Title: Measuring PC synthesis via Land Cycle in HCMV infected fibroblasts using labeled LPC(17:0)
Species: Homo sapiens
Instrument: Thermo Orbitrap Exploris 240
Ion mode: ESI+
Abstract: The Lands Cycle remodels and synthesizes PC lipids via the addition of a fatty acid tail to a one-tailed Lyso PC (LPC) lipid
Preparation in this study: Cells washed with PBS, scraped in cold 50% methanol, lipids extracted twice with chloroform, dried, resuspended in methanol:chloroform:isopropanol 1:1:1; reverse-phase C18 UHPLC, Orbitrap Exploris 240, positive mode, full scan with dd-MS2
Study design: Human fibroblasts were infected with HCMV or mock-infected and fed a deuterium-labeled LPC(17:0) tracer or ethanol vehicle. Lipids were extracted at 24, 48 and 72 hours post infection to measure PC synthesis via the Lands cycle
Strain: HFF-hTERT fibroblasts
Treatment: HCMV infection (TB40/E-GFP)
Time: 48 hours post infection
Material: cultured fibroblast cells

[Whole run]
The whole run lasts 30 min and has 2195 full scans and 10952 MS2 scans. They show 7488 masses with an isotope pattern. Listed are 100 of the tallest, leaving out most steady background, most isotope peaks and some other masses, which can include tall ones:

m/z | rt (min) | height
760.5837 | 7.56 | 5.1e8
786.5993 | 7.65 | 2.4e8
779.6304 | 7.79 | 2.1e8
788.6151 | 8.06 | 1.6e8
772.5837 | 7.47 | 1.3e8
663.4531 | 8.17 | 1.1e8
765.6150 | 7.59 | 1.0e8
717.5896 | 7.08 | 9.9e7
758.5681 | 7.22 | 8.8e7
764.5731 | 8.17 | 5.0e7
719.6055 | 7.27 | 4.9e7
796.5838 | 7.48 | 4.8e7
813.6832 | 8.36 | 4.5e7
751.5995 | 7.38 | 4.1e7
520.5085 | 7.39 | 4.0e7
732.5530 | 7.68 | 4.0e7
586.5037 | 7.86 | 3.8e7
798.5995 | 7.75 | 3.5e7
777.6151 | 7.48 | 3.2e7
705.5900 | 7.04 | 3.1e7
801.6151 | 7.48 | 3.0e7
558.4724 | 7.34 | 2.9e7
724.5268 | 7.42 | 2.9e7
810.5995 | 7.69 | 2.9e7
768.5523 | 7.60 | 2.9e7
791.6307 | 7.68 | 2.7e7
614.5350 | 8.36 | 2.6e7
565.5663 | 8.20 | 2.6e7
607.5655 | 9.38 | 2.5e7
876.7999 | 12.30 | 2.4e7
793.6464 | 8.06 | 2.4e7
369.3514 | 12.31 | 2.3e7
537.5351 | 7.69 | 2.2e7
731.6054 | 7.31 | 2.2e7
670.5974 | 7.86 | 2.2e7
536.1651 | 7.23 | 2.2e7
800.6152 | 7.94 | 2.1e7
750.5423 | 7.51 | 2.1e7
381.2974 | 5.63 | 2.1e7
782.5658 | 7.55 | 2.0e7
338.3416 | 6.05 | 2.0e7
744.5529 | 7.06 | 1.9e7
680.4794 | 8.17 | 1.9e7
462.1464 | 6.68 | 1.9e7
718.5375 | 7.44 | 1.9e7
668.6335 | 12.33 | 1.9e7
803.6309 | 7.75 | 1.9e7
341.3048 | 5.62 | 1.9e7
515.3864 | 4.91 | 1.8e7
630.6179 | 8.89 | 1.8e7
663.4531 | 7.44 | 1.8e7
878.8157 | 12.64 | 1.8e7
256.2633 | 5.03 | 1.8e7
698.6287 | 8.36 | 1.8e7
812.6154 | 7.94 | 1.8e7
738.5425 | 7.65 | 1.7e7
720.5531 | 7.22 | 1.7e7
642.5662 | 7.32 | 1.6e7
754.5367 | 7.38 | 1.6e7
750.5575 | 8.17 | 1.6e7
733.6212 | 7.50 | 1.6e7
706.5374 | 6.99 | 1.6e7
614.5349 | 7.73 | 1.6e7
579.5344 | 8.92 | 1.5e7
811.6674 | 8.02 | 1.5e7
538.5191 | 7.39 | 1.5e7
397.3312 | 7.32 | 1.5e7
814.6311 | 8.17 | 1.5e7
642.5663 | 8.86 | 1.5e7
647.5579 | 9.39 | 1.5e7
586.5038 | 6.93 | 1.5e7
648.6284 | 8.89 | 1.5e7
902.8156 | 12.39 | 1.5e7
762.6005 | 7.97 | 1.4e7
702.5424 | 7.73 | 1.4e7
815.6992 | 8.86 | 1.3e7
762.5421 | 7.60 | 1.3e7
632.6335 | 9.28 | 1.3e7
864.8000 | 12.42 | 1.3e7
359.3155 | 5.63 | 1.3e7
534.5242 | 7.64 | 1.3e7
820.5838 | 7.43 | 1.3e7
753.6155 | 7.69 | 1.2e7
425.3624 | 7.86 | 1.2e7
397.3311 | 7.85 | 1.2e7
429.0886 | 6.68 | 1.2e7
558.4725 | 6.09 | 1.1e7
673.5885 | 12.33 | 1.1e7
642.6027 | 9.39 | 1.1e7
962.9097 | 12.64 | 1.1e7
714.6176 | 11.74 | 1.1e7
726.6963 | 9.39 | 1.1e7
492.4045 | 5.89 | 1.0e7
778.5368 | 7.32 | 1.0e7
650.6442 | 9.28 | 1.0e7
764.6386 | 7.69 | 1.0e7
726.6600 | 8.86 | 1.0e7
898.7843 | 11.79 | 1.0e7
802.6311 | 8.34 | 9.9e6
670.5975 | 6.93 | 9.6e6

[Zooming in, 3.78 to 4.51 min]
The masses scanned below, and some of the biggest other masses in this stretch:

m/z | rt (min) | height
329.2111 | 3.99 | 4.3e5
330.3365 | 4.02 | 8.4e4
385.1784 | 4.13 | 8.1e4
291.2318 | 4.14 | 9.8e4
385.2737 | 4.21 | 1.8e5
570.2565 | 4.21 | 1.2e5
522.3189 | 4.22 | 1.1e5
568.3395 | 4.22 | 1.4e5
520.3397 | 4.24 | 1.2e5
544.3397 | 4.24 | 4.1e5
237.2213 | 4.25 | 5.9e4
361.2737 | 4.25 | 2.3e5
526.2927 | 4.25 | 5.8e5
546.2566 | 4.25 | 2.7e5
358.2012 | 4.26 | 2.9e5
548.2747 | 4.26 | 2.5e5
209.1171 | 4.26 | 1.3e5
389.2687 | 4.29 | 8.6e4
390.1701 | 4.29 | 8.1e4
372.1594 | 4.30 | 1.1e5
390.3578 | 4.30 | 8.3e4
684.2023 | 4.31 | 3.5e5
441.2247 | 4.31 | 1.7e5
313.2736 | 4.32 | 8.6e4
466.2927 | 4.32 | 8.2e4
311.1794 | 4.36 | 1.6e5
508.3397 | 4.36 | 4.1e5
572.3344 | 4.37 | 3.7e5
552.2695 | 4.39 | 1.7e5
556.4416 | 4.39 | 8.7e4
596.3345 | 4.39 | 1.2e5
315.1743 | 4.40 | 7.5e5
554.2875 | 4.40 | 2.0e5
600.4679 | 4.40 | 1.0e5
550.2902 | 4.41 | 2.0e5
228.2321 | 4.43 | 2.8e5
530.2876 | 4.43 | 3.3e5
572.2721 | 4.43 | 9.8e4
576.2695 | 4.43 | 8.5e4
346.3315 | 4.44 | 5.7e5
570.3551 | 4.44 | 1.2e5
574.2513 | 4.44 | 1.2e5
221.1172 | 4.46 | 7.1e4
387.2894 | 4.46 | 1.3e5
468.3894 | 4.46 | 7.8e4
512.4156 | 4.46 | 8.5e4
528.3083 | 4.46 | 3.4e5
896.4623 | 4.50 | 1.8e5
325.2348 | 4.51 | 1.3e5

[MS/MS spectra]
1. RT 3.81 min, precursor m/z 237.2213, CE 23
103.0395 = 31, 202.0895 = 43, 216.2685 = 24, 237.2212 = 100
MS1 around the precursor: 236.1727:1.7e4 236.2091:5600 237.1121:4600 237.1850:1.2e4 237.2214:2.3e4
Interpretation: Tentative composition C16H29O+.

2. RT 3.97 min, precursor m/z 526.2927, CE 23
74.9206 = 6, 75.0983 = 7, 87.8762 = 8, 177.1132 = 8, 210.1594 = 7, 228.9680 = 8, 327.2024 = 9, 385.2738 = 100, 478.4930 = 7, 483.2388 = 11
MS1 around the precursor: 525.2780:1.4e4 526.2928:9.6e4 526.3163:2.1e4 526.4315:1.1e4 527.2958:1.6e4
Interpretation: lysophosphatidylethanolamine; LPE 22:6; C27H44NO7P; [M+H]+.
Peaks:
385.2738 C25H37O3+ loss of C2H8NO4P
483.2388 C24H38NO7P+•

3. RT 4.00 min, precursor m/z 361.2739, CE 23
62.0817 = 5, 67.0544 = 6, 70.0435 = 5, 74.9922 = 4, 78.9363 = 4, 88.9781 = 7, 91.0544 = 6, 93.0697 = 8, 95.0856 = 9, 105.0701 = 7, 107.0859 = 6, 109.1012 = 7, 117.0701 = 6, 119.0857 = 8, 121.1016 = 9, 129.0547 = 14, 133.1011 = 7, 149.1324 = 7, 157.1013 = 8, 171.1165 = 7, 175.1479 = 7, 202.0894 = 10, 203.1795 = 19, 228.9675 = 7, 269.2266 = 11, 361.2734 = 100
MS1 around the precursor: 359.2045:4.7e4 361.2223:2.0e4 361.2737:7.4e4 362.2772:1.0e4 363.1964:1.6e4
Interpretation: Ion formula C23H37O3+; adduct and structure open. Confidence 0.90.
Peaks:
67.0544 C5H7+
91.0544 C7H7+
93.0697 C7H9+
95.0856 C7H11+
105.0701 C8H9+
107.0859 C8H11+
109.1012 C8H13+
117.0701 C9H9+
119.0857 C9H11+
121.1016 C9H13+
129.0547 C6H9O3+
133.1011 C10H13+
149.1324 C11H17+
157.1013 C12H13+
171.1165 C13H15+ loss of C10H22O3
175.1479 C13H19+ loss of C10H18O3
203.1795 C15H23+ loss of C8H14O3
269.2266 C20H29+ loss of C3H8O3
361.2734 precursor
Candidates for C23H36O3 [M+H]+, with the chance of each:
O-Arachidonoyl Glycidol, CCCCCC=CCC=CCC=CCC=CCCCC(=O)OCC1CO1 (4%)
Drostanolone propionate, CCC(=O)OC1CCC2C3CCC4CC(=O)C(C)CC4(C)C3CCC12C (3%)
something else (93%)

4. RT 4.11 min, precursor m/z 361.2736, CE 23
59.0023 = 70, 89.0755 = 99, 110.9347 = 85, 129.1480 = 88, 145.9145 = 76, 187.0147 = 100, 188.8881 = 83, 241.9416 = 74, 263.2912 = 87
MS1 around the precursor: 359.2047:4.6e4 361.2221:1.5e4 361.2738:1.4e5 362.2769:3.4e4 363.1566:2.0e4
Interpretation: Tentative composition C23H37O3+. A better scan would help confirm this. Some main peaks are unassigned, so the spectrum may be mixed.

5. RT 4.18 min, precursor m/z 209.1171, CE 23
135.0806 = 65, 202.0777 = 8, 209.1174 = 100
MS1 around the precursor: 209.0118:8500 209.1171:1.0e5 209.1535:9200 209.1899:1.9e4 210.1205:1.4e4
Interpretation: Likely formula C12H16O3 ([M+H]+, ion C12H17O3+). Confidence 0.80.
Peaks:
135.0806 C9H11O+ loss of C3H6O2
209.1174 precursor

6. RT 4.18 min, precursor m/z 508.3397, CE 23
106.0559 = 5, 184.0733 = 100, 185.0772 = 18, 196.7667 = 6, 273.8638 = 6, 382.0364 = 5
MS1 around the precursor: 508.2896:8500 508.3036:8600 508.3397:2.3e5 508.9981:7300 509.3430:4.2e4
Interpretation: Likely the lipid LPC 17:1 (C25H50NO7P, [M+H]+). Confidence 0.74.
Peaks:
184.0733 C5H15NO4P+

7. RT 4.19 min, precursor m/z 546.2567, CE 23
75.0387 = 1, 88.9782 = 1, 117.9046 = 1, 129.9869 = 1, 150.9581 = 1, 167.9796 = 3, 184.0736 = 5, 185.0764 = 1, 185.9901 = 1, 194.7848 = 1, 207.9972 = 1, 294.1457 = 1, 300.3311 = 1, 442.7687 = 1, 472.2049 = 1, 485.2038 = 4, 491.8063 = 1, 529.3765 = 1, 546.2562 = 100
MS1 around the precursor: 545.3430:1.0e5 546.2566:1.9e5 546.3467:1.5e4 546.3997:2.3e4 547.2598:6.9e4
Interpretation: Candidate ion formulas, none certain: C29H37N3NaO6+, score 0.13. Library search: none.

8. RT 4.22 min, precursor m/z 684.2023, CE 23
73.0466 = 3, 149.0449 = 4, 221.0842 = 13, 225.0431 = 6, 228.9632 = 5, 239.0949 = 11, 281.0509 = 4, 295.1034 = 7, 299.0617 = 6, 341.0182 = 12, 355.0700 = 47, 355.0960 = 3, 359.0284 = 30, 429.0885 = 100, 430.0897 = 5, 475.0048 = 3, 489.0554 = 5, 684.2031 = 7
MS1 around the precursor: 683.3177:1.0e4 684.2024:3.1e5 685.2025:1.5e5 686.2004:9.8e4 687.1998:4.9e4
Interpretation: Likely siloxane background ion. Confidence 0.95.

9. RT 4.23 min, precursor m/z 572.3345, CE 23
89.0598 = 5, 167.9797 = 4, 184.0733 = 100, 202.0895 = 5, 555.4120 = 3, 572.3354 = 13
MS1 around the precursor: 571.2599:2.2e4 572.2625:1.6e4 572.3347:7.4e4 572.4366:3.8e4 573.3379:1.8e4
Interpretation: Tentative composition C29H51NO8P+. A better scan would help confirm this. Confidence 0.71.
Peaks:
184.0733 C5H15NO4P+
572.3354 precursor

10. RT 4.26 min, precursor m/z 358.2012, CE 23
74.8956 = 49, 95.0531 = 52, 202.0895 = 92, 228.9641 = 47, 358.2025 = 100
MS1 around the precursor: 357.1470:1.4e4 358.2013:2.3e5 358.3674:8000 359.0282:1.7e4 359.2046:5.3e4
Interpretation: Ion formula C21H28NO4+; adduct and structure open. A better scan would help confirm this.

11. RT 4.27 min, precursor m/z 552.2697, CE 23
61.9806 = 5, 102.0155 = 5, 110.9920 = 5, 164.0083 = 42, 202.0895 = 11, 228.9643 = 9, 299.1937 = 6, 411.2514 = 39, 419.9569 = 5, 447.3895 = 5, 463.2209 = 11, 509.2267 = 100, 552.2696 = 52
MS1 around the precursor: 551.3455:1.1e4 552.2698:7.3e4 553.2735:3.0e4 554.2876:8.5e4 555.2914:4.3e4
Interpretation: Tentative composition C26H44NNaO8P+.
Peaks:
102.0155 CH5NNaO3+
164.0083 C2H8NNaO4P+
463.2209 C23H37NaO6P+ loss of C3H7NO2
509.2267 C24H39NaO8P+ loss of C2H5N
552.2696 precursor

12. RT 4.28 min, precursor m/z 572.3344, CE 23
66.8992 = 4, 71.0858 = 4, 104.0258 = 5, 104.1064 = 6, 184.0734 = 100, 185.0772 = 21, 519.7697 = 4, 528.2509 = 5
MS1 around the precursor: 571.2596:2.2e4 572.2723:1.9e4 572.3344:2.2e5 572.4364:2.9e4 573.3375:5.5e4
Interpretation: Tentative composition C29H51NO8P+. A better scan would help confirm this. Confidence 0.71.
Peaks:
71.0858 C5H11+
104.1064 C5H14NO+
184.0734 C5H15NO4P+

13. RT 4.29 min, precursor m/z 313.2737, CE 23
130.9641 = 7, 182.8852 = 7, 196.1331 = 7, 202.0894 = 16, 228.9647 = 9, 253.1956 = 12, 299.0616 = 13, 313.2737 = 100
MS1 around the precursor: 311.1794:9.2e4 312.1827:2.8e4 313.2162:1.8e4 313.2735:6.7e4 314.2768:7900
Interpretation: Tentative composition C19H37O3+. A better scan would help confirm this.

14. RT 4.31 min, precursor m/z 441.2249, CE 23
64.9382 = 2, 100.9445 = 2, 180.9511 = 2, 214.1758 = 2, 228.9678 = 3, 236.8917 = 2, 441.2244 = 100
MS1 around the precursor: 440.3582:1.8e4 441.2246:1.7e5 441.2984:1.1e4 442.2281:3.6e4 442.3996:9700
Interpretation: Tentative composition C24H34NaO6+. This ion alone may not settle the call.

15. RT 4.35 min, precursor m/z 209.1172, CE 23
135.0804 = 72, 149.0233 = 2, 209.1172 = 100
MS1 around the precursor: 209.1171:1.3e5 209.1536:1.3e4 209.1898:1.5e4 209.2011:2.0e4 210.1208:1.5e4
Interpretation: Ion formula C12H17O3+; adduct and structure open. Confidence 0.95.
Peaks:
135.0804 C9H11O+ loss of C3H6O2
209.1172 precursor

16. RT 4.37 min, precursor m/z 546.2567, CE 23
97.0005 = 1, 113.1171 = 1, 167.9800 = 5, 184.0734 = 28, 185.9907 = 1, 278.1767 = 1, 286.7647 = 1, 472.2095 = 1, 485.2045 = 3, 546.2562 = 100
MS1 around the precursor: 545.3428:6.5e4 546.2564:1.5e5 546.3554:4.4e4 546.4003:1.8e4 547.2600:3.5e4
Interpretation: Candidate ion formulas, none certain: C29H37N3NaO6+, score 0.49. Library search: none.

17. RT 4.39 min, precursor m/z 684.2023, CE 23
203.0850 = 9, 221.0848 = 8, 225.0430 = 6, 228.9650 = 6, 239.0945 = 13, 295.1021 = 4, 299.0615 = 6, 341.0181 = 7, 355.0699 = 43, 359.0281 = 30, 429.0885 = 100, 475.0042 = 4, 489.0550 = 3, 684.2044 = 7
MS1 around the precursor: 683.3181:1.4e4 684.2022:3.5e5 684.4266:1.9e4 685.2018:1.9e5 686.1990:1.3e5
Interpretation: Likely siloxane background ion. Confidence 0.95.

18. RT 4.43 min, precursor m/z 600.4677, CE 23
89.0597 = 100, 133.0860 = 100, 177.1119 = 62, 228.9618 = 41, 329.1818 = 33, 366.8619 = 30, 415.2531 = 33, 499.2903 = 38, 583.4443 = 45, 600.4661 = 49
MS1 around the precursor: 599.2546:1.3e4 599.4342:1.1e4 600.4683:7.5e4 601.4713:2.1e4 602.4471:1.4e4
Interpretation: Polidocanol, CCCCCCCCCCCCOCCOCCOCCOCCOCCOCCOCCOCCOCCO or a close isomer (C30H62O10, [M+NH4]+). Confidence 0.91. Likely class: Organooxygen compounds.
Peaks:
89.0597 C4H9O2+
133.0860 C6H13O3+
177.1119 C8H17O4+
415.2531 C18H39O10+ loss of C12H27N
600.4661 precursor
Candidates for C30H62O10 [M+NH4]+, with the chance of each:
Polidocanol, CCCCCCCCCCCCOCCOCCOCCOCCOCCOCCOCCOCCOCCO (41%)
something else (59%)

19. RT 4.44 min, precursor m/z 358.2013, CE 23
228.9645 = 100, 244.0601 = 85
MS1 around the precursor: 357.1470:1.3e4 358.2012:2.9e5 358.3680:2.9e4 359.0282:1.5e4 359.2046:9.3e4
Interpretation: Tentative composition C21H28NO4+. A better scan would help confirm this.

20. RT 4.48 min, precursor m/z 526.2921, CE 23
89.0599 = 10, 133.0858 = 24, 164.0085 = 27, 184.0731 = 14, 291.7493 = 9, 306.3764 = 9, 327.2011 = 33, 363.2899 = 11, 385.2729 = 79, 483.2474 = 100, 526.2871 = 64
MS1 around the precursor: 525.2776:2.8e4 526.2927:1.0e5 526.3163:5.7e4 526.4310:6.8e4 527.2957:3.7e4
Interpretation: Tentative composition C25H46NNaO7P+. Confidence 0.57. Likely class: Glycerophospholipids. The spectrum may be mixed.
Peaks:
164.0085 C2H8NNaO4P+
363.2899 C23H39O3+ loss of C2H7NNaO4P
483.2474 C23H41NaO7P+ loss of C2H5N
526.2871 precursor

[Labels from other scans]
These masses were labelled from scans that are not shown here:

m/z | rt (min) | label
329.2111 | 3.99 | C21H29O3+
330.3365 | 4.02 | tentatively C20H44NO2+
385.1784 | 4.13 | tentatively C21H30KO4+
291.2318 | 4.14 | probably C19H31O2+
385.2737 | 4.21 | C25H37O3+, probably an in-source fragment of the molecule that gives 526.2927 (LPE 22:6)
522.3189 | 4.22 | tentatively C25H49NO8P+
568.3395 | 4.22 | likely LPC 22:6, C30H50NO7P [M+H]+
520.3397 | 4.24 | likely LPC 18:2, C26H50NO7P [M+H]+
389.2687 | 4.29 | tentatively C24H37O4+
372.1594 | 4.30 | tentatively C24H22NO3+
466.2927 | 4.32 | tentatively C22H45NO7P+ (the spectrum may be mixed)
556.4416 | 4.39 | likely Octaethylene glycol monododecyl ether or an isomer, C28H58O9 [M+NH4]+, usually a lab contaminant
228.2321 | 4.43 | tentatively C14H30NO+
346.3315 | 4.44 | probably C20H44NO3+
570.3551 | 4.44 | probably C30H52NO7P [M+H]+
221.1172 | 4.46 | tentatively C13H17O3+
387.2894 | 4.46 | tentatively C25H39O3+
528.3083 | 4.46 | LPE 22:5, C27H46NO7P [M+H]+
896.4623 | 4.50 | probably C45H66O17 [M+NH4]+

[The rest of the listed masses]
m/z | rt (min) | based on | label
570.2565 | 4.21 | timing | probably [M+2Na-H]+ of the molecule that gives 526.2927 (LPE 22:6)
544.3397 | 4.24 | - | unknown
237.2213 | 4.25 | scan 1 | tentatively C16H29O+
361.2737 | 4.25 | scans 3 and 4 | C23H37O3+
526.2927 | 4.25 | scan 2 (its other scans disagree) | LPE 22:6, C27H44NO7P [M+H]+
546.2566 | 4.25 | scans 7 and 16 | unknown
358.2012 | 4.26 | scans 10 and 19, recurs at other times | probably C21H28NO4+ (perhaps background, or a peak's tail)
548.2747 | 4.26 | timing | probably [M+Na]+ of the molecule that gives 526.2927 (LPE 22:6)
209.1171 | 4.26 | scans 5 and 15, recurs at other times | probably C12H16O3 [M+H]+ (perhaps background, or a peak's tail)
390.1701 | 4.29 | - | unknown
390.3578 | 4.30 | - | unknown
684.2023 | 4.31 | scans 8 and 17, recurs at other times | probably a siloxane background ion (perhaps background, or a peak's tail)
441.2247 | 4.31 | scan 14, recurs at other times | tentatively C24H34NaO6+ (perhaps background, or a peak's tail)
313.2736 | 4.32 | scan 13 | tentatively C19H37O3+
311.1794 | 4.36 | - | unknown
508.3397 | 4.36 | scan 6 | likely LPC 17:1, C25H50NO7P [M+H]+, often an added standard
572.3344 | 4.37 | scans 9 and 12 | tentatively C29H51NO8P+
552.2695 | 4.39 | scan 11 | tentatively C26H44NNaO8P+, which with 530.2876 and 574.2513 fits [M+Na]+ of C26H44NO8P
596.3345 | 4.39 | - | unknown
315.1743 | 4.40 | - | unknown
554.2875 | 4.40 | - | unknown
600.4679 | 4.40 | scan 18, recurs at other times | Polidocanol or an isomer, C30H62O10 [M+NH4]+, usually a lab contaminant (perhaps background, or a peak's tail)
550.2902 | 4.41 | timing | probably [M+Na]+ of the molecule that gives 528.3083 (LPE 22:5)
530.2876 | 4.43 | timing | probably [M+H]+ of the molecule that gives 552.2695 (tentatively C26H44NO8P)
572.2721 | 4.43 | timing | probably [M+2Na-H]+ of the molecule that gives 528.3083 (LPE 22:5)
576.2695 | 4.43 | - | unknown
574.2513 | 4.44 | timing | probably [M+2Na-H]+ of the molecule that gives 552.2695 (tentatively C26H44NO8P)
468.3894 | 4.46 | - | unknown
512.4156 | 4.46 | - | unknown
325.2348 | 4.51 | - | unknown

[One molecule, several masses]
- At 4.25 min, 4 masses probably come from one molecule, LPE 22:6 (C27H44NO7P): 526.2927 [M+H]+, 548.2747 [M+Na]+, 570.2565 [M+2Na-H]+ and 385.2737 fragment.
- At 4.39 min, 3 masses probably come from one molecule, C26H44NO8P: 552.2695 [M+Na]+, 530.2876 [M+H]+ and 574.2513 [M+2Na-H]+.
- At 4.46 min, 3 masses probably come from one molecule, LPE 22:5 (C27H46NO7P): 528.3083 [M+H]+, 550.2902 [M+Na]+ and 572.2721 [M+2Na-H]+.